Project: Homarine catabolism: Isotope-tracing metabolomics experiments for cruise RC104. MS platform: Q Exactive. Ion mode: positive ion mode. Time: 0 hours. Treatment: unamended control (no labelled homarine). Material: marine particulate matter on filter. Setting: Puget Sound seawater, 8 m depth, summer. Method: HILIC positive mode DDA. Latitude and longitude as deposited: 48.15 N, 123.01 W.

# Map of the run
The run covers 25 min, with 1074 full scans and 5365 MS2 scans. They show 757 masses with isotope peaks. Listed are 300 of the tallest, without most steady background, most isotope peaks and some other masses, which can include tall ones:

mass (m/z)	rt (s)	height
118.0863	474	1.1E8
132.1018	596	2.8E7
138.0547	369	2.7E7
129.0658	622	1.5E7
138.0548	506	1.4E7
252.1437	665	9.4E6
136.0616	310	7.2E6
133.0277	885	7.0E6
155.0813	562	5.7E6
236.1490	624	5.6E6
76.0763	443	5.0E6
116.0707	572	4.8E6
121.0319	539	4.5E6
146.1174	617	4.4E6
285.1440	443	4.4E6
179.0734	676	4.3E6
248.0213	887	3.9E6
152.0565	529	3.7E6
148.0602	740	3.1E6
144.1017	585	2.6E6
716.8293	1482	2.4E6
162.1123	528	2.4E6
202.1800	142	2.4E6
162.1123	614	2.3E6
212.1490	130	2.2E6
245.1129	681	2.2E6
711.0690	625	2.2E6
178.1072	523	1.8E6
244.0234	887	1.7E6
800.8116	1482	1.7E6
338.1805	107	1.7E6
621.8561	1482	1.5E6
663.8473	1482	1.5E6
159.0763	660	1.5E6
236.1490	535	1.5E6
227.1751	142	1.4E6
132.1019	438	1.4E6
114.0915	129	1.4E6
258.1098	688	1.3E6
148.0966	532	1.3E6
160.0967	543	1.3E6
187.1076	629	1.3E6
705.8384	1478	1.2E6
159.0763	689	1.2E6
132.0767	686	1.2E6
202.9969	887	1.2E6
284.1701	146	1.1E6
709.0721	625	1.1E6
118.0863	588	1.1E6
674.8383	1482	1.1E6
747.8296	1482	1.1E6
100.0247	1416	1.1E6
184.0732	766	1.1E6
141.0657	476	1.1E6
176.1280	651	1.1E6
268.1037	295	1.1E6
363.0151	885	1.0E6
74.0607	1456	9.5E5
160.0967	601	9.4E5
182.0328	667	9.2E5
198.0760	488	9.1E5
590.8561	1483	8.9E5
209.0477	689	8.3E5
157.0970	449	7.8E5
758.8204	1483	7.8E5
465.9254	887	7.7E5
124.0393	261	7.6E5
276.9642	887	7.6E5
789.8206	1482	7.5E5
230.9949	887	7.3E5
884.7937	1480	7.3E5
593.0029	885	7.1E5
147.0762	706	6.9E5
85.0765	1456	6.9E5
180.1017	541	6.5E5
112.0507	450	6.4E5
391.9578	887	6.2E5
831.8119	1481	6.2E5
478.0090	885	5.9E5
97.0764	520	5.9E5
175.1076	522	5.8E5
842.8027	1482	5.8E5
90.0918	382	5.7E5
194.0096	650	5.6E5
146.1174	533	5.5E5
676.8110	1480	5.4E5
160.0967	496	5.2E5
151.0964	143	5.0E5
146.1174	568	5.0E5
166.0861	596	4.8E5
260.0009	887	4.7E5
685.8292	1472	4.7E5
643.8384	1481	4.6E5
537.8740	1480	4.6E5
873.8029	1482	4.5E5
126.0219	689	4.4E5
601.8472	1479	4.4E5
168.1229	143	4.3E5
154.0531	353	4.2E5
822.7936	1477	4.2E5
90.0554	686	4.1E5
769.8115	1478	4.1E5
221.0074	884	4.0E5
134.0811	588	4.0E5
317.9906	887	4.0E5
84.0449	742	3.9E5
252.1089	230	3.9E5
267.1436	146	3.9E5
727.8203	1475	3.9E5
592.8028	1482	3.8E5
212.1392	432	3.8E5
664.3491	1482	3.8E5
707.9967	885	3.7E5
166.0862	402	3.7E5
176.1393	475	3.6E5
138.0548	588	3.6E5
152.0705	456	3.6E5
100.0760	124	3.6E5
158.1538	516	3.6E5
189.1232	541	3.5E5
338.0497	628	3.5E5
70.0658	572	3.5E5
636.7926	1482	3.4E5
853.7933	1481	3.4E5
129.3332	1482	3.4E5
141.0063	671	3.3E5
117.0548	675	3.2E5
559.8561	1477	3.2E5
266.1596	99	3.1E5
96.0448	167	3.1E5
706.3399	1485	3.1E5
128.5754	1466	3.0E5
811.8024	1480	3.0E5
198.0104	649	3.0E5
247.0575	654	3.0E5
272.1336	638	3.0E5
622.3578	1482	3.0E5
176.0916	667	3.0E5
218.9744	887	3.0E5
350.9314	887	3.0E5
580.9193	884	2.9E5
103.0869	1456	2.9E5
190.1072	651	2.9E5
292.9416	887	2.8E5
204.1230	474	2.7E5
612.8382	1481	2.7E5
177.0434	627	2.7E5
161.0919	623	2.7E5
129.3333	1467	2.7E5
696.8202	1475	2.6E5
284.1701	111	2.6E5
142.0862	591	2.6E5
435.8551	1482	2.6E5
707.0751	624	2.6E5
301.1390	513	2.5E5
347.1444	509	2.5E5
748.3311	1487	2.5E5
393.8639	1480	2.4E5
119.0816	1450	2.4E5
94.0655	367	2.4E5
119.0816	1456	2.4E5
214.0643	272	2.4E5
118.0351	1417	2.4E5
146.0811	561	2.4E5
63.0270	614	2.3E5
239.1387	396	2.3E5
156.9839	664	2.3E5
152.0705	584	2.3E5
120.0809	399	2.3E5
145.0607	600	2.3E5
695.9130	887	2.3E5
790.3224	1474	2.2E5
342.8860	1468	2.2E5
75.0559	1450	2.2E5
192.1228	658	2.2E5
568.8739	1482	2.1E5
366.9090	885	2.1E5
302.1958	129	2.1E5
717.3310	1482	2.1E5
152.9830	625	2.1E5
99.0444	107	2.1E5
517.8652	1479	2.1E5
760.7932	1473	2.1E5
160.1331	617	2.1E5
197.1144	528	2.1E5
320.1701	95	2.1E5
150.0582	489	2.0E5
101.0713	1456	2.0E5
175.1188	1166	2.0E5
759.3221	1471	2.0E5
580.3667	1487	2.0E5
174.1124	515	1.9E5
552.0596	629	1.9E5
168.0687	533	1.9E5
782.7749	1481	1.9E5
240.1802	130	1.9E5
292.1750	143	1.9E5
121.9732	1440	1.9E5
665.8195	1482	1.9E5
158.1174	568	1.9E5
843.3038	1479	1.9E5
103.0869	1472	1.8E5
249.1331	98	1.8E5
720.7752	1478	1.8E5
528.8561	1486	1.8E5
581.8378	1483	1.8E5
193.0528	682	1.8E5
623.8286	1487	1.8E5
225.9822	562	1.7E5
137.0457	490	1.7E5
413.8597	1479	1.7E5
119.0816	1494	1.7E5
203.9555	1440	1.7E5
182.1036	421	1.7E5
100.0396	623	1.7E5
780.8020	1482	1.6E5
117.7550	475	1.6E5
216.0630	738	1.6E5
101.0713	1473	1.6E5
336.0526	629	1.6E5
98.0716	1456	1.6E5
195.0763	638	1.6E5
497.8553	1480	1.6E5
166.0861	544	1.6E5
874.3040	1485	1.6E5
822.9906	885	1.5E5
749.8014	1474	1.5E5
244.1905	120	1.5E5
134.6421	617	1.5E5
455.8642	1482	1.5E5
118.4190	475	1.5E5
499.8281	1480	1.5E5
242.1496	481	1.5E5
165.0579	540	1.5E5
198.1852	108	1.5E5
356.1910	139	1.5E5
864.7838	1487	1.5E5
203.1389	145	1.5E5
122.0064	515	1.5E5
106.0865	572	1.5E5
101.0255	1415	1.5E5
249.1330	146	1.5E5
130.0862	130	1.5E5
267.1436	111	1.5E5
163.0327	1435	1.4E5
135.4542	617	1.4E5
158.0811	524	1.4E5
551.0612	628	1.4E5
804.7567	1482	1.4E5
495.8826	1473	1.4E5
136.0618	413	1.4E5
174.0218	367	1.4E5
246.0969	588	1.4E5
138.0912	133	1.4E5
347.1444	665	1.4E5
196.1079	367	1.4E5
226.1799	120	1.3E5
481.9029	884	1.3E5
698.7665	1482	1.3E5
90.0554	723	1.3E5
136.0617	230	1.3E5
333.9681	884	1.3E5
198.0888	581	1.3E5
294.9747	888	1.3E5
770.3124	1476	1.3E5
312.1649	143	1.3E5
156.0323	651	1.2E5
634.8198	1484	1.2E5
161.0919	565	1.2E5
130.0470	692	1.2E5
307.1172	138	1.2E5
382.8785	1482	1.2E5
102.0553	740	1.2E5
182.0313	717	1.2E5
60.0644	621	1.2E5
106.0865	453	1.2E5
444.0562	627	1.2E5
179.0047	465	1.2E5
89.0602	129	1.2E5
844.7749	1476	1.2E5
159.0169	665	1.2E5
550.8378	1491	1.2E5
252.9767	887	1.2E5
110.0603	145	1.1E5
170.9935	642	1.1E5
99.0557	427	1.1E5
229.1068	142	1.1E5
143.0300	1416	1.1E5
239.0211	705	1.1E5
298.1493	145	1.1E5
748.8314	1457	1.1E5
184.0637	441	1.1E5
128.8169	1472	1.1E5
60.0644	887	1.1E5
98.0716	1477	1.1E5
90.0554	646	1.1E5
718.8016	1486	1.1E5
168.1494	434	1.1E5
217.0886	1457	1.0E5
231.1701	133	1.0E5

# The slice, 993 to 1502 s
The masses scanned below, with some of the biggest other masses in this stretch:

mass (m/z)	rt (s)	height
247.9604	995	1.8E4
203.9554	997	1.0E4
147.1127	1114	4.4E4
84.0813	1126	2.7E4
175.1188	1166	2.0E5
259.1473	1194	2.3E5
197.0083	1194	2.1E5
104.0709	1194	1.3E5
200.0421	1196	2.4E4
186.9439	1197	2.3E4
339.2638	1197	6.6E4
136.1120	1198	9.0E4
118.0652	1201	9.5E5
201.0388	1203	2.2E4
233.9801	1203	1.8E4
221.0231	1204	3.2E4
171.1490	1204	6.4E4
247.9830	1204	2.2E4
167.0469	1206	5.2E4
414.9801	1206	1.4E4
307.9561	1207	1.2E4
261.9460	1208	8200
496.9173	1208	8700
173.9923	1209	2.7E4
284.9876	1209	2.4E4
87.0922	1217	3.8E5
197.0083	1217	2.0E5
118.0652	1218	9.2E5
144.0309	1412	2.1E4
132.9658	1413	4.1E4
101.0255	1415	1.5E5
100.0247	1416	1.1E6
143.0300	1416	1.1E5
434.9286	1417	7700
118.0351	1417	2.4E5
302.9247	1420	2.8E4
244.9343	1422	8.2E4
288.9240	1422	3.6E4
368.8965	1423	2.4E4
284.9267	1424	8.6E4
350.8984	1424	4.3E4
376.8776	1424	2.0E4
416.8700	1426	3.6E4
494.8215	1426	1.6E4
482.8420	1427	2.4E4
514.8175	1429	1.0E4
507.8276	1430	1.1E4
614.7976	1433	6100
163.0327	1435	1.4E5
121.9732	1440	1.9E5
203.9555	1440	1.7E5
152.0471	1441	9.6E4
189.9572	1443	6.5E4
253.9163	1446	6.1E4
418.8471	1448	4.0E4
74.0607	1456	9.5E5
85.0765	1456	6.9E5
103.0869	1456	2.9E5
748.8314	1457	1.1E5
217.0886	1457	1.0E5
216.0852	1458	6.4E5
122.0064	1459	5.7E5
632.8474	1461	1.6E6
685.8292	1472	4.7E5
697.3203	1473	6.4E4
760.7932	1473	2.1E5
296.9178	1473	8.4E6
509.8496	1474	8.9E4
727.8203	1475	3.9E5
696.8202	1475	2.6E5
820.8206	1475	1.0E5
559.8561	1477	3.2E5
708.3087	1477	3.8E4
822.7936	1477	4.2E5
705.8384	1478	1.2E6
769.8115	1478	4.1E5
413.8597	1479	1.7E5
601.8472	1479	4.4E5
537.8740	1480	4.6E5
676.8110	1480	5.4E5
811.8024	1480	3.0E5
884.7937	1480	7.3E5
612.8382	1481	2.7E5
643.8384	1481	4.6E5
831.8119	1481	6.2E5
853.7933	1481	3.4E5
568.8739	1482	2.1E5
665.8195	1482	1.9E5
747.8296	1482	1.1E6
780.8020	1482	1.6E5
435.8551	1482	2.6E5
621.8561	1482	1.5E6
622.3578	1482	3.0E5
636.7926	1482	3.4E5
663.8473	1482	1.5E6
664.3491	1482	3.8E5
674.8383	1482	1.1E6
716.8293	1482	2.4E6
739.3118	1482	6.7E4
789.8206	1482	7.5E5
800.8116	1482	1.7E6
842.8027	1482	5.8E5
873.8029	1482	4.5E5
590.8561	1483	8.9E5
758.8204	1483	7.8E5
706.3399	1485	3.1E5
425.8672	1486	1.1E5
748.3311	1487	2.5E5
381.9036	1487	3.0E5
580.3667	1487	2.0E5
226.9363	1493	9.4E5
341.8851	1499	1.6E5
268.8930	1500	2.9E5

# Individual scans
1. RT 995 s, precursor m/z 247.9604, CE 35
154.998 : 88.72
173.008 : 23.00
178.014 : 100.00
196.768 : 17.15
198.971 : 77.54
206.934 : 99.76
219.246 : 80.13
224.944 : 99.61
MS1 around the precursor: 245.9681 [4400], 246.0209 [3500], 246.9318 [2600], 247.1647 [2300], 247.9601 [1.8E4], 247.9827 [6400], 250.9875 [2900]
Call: Reads as inorganic or metal-containing ion. This scan alone may not settle the call. (p = 0.78)

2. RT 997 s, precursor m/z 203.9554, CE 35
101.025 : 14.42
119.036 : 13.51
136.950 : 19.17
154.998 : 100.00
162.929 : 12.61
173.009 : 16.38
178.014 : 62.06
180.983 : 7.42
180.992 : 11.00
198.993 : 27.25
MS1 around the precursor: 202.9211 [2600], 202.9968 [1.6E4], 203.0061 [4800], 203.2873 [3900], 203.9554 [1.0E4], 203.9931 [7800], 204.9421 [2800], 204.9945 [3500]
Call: No formula scored well. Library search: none.

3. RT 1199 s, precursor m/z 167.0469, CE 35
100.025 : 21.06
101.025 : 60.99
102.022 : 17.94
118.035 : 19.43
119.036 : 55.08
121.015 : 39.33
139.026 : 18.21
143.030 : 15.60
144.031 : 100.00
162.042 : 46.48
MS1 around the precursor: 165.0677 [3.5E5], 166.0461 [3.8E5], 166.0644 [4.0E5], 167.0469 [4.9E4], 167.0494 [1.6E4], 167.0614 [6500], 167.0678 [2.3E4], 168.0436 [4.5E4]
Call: No formula scored well. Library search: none. The spectrum may be mixed.

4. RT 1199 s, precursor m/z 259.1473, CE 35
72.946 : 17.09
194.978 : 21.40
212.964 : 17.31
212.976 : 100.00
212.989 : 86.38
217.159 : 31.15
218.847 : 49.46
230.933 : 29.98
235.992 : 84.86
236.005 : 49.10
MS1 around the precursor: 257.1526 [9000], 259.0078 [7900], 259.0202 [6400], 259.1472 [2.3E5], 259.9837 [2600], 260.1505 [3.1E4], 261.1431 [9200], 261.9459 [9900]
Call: Reads as inorganic or metal-containing ion. This scan alone may not settle the call. (p = 0.78)

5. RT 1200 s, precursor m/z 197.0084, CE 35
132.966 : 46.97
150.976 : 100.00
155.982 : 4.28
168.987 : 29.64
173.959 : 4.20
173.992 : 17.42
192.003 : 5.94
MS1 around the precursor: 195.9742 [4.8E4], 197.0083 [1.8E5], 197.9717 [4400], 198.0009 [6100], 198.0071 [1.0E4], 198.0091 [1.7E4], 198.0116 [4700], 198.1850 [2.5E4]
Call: Reads as inorganic or metal-containing ion. (p = 0.80)

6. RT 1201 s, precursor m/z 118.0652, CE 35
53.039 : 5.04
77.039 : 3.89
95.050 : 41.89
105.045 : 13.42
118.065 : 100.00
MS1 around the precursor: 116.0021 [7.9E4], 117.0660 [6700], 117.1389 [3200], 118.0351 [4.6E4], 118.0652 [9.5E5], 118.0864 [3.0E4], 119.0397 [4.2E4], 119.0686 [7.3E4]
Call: Ion formula probably C8H8N+.

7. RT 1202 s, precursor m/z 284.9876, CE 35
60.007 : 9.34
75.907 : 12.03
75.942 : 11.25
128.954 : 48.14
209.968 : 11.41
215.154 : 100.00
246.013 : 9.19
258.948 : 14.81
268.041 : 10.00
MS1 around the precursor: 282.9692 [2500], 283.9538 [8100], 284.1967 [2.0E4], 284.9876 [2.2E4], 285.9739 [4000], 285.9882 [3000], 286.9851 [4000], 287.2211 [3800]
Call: Reads as inorganic or metal-containing ion. This scan alone may not settle the call. (p = 0.78)

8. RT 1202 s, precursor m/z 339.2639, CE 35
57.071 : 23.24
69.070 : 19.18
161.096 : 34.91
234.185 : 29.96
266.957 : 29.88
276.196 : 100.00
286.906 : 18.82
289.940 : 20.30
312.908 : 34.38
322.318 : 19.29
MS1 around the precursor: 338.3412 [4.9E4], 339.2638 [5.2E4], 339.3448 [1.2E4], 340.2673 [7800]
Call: Ion formula probably C19H35N2O3+. This scan alone may not settle the call. (p = 0.77).
Peak formulas, by exact mass: 57.071 C4H9+ | 69.070 C5H9+ | 161.096 C11H13O+ | 234.185 C15H24NO+ | 276.196 C17H26NO2+

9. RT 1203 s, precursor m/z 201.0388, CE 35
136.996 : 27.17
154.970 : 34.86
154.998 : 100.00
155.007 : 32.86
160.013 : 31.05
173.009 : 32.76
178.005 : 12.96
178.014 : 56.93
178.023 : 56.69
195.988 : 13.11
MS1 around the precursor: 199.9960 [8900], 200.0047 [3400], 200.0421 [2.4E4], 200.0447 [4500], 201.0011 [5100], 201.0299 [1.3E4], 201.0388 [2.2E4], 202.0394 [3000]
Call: Precursor loses C2H4 to 173.009, C2H6O to 154.998. Fragments with one fitting formula: 173.009 C6H5O6+. No formula scored well. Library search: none.

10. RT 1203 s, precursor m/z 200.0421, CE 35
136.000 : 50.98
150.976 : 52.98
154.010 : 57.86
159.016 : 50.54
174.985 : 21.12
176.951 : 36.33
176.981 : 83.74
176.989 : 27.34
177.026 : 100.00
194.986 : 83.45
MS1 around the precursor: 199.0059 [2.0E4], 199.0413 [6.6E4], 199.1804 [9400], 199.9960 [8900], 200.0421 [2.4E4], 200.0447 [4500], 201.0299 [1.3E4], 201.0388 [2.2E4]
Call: No formula scored well. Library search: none.

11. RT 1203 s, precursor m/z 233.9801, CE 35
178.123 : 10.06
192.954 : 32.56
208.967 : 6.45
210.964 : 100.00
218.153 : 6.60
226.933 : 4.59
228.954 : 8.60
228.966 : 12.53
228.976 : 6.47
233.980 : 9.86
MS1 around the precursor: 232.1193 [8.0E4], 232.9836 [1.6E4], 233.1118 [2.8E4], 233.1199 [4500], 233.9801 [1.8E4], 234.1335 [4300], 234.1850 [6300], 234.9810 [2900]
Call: Reads as inorganic or metal-containing ion. (p = 0.80)

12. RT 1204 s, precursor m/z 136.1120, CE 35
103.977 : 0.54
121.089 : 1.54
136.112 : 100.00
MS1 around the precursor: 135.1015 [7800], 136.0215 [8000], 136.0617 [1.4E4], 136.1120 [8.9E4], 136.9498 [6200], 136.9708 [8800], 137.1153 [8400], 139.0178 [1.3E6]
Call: Ion formula C9H14N+; adduct and structure open. This scan alone may not settle the call. (p = 0.98).
Peak formulas, by exact mass: 121.089 C8H11N+• | 136.112 precursor

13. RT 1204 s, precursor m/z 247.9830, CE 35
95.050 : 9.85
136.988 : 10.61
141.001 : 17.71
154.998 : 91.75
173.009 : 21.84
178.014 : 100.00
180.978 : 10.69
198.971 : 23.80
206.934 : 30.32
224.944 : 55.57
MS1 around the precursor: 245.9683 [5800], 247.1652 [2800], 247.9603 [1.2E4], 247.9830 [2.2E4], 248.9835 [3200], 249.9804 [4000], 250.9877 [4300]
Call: Fragments with one fitting formula: 173.009 C6H5O6+. No formula scored well. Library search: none.

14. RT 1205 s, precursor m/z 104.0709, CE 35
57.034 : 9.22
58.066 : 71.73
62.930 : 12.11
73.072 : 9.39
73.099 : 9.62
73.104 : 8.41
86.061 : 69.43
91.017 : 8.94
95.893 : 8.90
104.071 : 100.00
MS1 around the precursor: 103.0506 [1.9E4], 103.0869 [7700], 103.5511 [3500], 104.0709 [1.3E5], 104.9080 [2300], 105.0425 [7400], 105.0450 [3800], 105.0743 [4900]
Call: Ion C4H10NO2+, likely [M+H]+ of C4H9NO2; structure open. This scan alone may not settle the call. (p = 0.92).
Ranked candidates for C4H9NO2 [M+H]+: 3-aminoisobutanoic acid, CC(CN)C(=O)O: 42% | not listed: 58%
Peak formulas, by exact mass: 57.034 C3H5O+ | 58.066 C3H8N+ | 86.061 C4H8NO+ | 104.071 precursor

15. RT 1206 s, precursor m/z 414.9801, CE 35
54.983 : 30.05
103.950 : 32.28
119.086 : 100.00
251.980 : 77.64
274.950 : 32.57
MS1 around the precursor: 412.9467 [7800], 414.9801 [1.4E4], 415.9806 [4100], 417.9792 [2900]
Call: Reads as inorganic or metal-containing ion. (p = 0.65)

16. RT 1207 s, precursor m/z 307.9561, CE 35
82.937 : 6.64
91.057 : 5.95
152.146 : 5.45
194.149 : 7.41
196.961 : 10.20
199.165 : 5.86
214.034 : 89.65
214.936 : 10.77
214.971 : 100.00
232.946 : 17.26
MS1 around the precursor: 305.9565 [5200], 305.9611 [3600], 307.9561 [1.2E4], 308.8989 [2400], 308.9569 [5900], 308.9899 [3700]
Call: Reads as inorganic or metal-containing ion. (p = 0.80)

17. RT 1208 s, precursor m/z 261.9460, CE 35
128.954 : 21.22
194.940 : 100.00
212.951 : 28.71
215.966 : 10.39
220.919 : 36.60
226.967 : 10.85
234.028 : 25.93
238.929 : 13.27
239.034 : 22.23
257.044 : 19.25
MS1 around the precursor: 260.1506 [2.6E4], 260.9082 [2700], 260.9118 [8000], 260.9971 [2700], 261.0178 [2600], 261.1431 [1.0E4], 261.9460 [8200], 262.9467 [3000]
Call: Reads as inorganic or metal-containing ion. (p = 0.80)

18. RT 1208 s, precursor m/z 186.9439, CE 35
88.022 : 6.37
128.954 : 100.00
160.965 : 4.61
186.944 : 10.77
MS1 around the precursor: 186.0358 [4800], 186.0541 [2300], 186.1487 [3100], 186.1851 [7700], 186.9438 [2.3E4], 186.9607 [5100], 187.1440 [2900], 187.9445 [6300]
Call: Reads as inorganic or metal-containing ion. (p = 0.80)

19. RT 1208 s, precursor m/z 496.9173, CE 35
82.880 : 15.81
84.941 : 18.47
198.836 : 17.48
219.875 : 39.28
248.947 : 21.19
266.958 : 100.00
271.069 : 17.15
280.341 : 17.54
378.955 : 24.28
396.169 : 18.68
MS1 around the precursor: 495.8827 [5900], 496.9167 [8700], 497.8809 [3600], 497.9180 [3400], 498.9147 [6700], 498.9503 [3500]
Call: Reads as inorganic or metal-containing ion. (p = 0.65)

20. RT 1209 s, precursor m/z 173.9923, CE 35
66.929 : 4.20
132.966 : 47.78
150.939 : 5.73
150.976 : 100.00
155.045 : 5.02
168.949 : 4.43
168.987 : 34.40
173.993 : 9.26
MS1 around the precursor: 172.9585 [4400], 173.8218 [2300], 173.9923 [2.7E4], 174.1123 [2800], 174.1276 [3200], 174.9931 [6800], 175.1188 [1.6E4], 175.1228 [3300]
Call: Reads as inorganic or metal-containing ion. (p = 0.80)

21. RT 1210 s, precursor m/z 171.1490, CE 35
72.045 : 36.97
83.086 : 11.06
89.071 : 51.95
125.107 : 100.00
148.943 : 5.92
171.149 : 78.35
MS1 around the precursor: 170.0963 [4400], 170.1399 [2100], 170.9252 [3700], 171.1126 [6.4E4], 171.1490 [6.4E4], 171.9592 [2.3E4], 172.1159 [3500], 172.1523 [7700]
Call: Ion C9H19N2O+, likely [M+H]+ of C9H18N2O; structure open. (p = 0.80) The spectrum may be mixed.
Peak formulas, by exact mass: 72.045 C3H6NO+ | 83.086 C6H11+ | 89.071 C3H9N2O+ | 125.107 C7H13N2+ | 171.149 precursor

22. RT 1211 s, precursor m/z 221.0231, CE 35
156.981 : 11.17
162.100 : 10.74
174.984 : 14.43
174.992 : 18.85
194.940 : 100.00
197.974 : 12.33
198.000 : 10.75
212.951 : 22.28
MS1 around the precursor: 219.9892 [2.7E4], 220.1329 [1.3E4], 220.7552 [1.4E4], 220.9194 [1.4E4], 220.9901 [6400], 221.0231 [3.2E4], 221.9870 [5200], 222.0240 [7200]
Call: Reads as inorganic or metal-containing ion. (p = 0.80) The spectrum may be mixed.

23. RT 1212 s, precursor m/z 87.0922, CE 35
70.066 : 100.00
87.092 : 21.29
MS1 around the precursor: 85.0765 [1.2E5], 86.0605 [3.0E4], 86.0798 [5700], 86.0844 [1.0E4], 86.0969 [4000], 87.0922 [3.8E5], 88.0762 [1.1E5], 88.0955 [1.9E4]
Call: Ion C4H11N2+, likely [M+H]+ of C4H10N2; structure open. (p = 0.85).
Ranked candidates for C4H10N2 [M+H]+: 2-methylprop-1-ene-1,1-diamine, CC(C)=C(N)N: 11% | 1-imino-2-methylpropan-2-amine, CC(C)(N)C=N: 4% | but-3-ene-1,1-diamine, C=CCC(N)N: 4% | 2-(methylideneamino)propan-2-amine, C=NC(C)(C)N: 4% | pyrrolidin-3-amine, NC1CCNC1: 3% | not listed: 74%
Peak formulas, by exact mass: 70.066 C4H8N+ | 87.092 precursor

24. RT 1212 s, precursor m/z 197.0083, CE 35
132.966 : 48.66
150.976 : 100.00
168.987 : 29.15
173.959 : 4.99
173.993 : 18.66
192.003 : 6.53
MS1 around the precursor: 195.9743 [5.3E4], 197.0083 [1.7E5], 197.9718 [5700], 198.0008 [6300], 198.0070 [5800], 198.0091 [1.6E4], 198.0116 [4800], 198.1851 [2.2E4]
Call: Reads as inorganic or metal-containing ion. (p = 0.80)

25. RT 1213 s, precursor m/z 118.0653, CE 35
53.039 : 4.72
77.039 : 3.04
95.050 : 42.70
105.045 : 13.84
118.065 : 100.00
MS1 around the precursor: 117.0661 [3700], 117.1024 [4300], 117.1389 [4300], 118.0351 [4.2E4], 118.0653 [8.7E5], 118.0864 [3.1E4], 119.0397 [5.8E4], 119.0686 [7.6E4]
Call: Ion formula probably C8H8N+.

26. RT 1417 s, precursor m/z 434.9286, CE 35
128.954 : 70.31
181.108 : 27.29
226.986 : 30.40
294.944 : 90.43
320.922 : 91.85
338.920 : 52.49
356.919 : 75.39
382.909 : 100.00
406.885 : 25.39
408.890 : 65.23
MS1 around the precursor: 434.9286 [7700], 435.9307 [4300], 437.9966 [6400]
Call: Reads as inorganic or metal-containing ion. (p = 0.65)

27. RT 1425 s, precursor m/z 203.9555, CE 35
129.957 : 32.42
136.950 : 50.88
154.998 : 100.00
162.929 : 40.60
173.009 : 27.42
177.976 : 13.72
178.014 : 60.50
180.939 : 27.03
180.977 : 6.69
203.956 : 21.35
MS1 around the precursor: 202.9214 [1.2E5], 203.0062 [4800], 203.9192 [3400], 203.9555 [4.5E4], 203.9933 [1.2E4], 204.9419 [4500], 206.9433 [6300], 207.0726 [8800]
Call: Reads as inorganic or metal-containing ion. This scan alone may not settle the call. (p = 0.78)

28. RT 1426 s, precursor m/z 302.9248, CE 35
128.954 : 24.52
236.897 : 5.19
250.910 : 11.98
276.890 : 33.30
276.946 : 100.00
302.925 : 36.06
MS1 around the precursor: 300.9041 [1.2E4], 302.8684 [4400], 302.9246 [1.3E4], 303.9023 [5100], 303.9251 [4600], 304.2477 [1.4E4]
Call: Reads as inorganic or metal-containing ion. (p = 0.80)

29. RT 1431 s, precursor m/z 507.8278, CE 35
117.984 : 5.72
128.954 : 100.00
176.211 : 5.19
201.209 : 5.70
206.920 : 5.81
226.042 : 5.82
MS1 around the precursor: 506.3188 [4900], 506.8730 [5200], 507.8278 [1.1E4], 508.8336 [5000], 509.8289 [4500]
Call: Reads as inorganic or metal-containing ion. (p = 0.65)

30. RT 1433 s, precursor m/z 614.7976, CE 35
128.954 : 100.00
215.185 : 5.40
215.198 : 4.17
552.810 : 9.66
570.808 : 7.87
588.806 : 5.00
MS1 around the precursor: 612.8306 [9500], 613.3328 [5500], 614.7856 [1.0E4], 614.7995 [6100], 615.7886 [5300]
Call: Reads as inorganic or metal-containing ion. (p = 0.80) The spectrum may be mixed.

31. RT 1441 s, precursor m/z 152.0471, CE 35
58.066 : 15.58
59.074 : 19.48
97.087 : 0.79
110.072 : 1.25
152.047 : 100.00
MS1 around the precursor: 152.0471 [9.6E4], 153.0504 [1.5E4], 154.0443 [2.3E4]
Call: Ion C6H11KNO+, likely [M+K]+ of C6H11NO; structure open. This ion alone may not settle the call. (p = 0.74).
Peak formulas, by exact mass: 58.066 C3H8N+ | 152.047 precursor

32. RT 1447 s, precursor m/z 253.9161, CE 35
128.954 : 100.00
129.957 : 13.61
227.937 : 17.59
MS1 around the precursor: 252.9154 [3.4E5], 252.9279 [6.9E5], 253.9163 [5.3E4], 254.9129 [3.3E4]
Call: Reads as inorganic or metal-containing ion. (p = 0.80)

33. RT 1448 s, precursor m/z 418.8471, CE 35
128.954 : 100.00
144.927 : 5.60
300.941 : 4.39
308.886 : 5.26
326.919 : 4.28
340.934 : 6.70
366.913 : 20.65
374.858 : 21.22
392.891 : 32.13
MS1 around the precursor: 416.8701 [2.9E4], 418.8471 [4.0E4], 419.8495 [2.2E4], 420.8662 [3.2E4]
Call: Reads as inorganic or metal-containing ion. (p = 0.65)

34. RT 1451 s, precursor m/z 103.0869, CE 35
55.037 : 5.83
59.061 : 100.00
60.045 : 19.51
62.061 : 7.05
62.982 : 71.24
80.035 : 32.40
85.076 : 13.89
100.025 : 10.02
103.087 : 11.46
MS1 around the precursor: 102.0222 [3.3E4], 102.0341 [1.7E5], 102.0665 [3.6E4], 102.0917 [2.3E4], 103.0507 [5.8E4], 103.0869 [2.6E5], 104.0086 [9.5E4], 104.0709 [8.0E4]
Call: Ion C4H11N2O+, likely [M+H]+ of C4H10N2O; structure open. This scan alone may not settle the call. (p = 0.86).
Ranked candidates for C4H10N2O [M+H]+: 2,5-dimethyl-1,3,4-oxadiazolidine, CC1NNC(C)O1: 8% | 3,5-dimethyl-1,2,4-oxadiazolidine, CC1NOC(C)N1: 3% | not listed: 89%
Peak formulas, by exact mass: 59.061 C2H7N2+ | 60.045 C2H6NO+ | 62.061 C2H8NO+ | 85.076 C4H9N2+ | 103.087 precursor

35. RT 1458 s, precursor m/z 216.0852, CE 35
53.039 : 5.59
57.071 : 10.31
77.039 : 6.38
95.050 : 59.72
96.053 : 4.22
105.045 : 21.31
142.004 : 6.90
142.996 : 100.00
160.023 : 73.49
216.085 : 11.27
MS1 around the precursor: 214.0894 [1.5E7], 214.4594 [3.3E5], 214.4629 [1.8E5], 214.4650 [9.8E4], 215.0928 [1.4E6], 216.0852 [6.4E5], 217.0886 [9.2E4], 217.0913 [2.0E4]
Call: Precursor loses C4H8 to 160.023. Fragments with one fitting formula: 105.045 C6H5N2+, 95.050 C6H7O+, 77.039 C6H5+. Ranked ion formulas (unconfirmed): C8H11N5NaO+ 0.10. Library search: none.

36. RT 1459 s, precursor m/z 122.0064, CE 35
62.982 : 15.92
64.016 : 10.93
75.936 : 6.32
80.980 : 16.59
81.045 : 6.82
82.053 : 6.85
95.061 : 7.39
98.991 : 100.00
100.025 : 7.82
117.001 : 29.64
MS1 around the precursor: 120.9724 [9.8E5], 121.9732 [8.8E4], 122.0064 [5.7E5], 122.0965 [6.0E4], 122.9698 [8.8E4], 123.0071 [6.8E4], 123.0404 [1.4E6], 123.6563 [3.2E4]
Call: Likely magnesium adduct ion: MgC2H5NO2Na+. (p = 0.70)

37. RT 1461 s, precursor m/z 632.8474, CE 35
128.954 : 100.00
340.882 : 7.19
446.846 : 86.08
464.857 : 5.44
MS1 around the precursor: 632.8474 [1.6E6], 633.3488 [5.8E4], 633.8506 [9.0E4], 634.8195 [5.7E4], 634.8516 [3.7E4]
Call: Reads as inorganic or metal-containing ion. (p = 0.80)

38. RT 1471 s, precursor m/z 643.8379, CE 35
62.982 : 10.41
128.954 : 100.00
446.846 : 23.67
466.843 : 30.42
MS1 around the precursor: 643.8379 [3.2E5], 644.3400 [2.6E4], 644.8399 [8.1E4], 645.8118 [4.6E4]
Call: Reads as inorganic or metal-containing ion. (p = 0.80)

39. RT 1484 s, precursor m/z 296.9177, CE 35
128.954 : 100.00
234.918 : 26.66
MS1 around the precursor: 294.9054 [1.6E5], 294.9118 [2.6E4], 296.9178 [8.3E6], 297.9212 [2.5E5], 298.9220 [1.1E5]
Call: Reads as inorganic or metal-containing ion. (p = 0.65)

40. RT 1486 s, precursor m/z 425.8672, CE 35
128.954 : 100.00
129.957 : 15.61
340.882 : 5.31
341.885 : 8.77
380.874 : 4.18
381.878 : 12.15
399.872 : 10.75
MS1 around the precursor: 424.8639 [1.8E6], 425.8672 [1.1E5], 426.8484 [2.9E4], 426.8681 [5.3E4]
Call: Reads as inorganic or metal-containing ion. (p = 0.80)

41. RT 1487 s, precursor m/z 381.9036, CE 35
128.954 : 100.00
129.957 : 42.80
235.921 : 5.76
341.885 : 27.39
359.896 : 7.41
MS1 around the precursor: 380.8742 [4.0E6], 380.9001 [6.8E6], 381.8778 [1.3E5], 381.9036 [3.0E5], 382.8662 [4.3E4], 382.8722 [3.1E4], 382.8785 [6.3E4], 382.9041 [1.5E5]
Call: Reads as inorganic or metal-containing ion. (p = 0.80)

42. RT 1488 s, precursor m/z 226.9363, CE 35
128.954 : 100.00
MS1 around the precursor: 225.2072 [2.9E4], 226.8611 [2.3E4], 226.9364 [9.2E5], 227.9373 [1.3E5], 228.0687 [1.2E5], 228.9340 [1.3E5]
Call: Reads as inorganic or metal-containing ion. This scan alone may not settle the call. (p = 0.78)

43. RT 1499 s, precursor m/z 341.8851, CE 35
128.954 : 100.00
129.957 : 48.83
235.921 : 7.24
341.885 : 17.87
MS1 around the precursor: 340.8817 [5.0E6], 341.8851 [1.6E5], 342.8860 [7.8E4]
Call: Reads as inorganic or metal-containing ion. (p = 0.80)

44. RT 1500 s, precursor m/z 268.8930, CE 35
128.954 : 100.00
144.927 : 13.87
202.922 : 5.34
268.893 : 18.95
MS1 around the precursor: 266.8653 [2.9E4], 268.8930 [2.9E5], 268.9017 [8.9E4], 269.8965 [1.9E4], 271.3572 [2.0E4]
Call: Reads as inorganic or metal-containing ion. (p = 0.80)

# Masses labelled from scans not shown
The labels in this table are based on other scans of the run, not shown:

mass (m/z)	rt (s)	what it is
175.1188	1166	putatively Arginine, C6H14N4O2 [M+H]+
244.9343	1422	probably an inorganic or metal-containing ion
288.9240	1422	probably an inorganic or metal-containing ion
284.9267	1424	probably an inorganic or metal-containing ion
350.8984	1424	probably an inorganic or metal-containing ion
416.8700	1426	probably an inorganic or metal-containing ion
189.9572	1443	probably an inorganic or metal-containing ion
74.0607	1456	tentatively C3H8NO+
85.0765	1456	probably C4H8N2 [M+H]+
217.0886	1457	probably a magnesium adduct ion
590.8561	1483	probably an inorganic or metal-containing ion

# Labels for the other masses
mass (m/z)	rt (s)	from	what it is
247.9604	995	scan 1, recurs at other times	probably an inorganic or metal-containing ion (perhaps background, or a peak's tail)
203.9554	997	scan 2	not assigned
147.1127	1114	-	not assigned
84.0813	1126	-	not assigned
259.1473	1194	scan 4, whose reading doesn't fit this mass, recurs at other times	not assigned (perhaps background, or a peak's tail)
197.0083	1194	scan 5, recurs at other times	probably an inorganic or metal-containing ion (perhaps background, or a peak's tail)
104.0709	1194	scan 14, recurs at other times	probably C4H9NO2 [M+H]+ (perhaps background, or a peak's tail)
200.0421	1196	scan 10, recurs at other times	not assigned (perhaps background, or a peak's tail)
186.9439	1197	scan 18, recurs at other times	probably an inorganic or metal-containing ion (perhaps background, or a peak's tail)
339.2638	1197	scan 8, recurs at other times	tentatively C19H35N2O3+ (perhaps background, or a peak's tail)
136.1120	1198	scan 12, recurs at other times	probably C9H14N+ (perhaps background, or a peak's tail)
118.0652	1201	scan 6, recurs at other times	tentatively C8H8N+ (perhaps background, or a peak's tail)
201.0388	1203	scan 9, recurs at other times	not assigned (perhaps background, or a peak's tail)
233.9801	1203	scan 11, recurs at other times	probably an inorganic or metal-containing ion (perhaps background, or a peak's tail)
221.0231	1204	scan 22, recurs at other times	probably an inorganic or metal-containing ion (perhaps background, or a peak's tail)
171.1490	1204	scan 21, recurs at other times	probably C9H18N2O [M+H]+ (the spectrum may be mixed) (perhaps background, or a peak's tail)
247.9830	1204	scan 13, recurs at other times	not assigned (perhaps background, or a peak's tail)
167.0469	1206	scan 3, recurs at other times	not assigned (perhaps background, or a peak's tail)
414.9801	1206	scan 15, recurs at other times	probably an inorganic or metal-containing ion (perhaps background, or a peak's tail)
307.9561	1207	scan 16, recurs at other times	probably an inorganic or metal-containing ion (perhaps background, or a peak's tail)
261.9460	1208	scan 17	probably an inorganic or metal-containing ion
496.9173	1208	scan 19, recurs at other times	probably an inorganic or metal-containing ion (perhaps background, or a peak's tail)
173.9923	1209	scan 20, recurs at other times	probably an inorganic or metal-containing ion (perhaps background, or a peak's tail)
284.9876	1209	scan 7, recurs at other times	probably an inorganic or metal-containing ion (perhaps background, or a peak's tail)
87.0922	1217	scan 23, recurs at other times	probably C4H10N2 [M+H]+ (perhaps background, or a peak's tail)
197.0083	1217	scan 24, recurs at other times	probably an inorganic or metal-containing ion (perhaps background, or a peak's tail)
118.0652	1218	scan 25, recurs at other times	tentatively C8H8N+ (perhaps background, or a peak's tail)
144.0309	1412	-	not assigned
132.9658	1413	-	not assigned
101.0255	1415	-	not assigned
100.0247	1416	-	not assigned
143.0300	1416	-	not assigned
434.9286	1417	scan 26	probably an inorganic or metal-containing ion
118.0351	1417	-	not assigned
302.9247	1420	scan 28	probably an inorganic or metal-containing ion
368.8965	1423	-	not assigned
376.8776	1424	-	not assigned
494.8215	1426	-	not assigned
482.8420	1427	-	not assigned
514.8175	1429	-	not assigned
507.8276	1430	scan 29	probably an inorganic or metal-containing ion
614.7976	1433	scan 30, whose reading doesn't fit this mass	not assigned
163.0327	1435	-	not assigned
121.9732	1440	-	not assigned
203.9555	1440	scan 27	probably an inorganic or metal-containing ion
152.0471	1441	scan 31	probably C6H11NO [M+K]+
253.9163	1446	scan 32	probably an inorganic or metal-containing ion
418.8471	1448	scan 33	probably an inorganic or metal-containing ion
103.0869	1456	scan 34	probably C4H10N2O [M+H]+
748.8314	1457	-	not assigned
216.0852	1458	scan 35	not assigned
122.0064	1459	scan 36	probably a magnesium adduct ion
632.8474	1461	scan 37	probably an inorganic or metal-containing ion
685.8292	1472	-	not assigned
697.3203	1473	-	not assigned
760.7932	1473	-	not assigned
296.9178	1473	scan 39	probably an inorganic or metal-containing ion
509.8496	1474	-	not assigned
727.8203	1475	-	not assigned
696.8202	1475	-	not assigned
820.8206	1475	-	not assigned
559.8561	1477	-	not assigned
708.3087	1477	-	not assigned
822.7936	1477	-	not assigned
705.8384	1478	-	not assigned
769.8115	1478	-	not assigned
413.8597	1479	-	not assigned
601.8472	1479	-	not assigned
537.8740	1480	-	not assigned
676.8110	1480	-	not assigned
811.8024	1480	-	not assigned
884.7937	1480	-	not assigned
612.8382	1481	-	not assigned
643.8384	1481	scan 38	probably an inorganic or metal-containing ion
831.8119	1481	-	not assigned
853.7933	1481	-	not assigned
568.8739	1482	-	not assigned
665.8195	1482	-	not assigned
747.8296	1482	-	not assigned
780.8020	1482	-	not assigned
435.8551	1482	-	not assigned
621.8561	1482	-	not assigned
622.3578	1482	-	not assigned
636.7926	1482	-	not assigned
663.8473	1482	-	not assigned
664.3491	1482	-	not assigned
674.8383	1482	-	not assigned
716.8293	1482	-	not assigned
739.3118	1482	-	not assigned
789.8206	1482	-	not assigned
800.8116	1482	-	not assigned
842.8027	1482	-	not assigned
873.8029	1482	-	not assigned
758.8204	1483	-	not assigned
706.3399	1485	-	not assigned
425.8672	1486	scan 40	probably an inorganic or metal-containing ion
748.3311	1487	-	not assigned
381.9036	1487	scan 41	probably an inorganic or metal-containing ion
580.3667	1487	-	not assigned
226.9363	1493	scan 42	probably an inorganic or metal-containing ion
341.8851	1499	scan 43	probably an inorganic or metal-containing ion
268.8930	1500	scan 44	probably an inorganic or metal-containing ion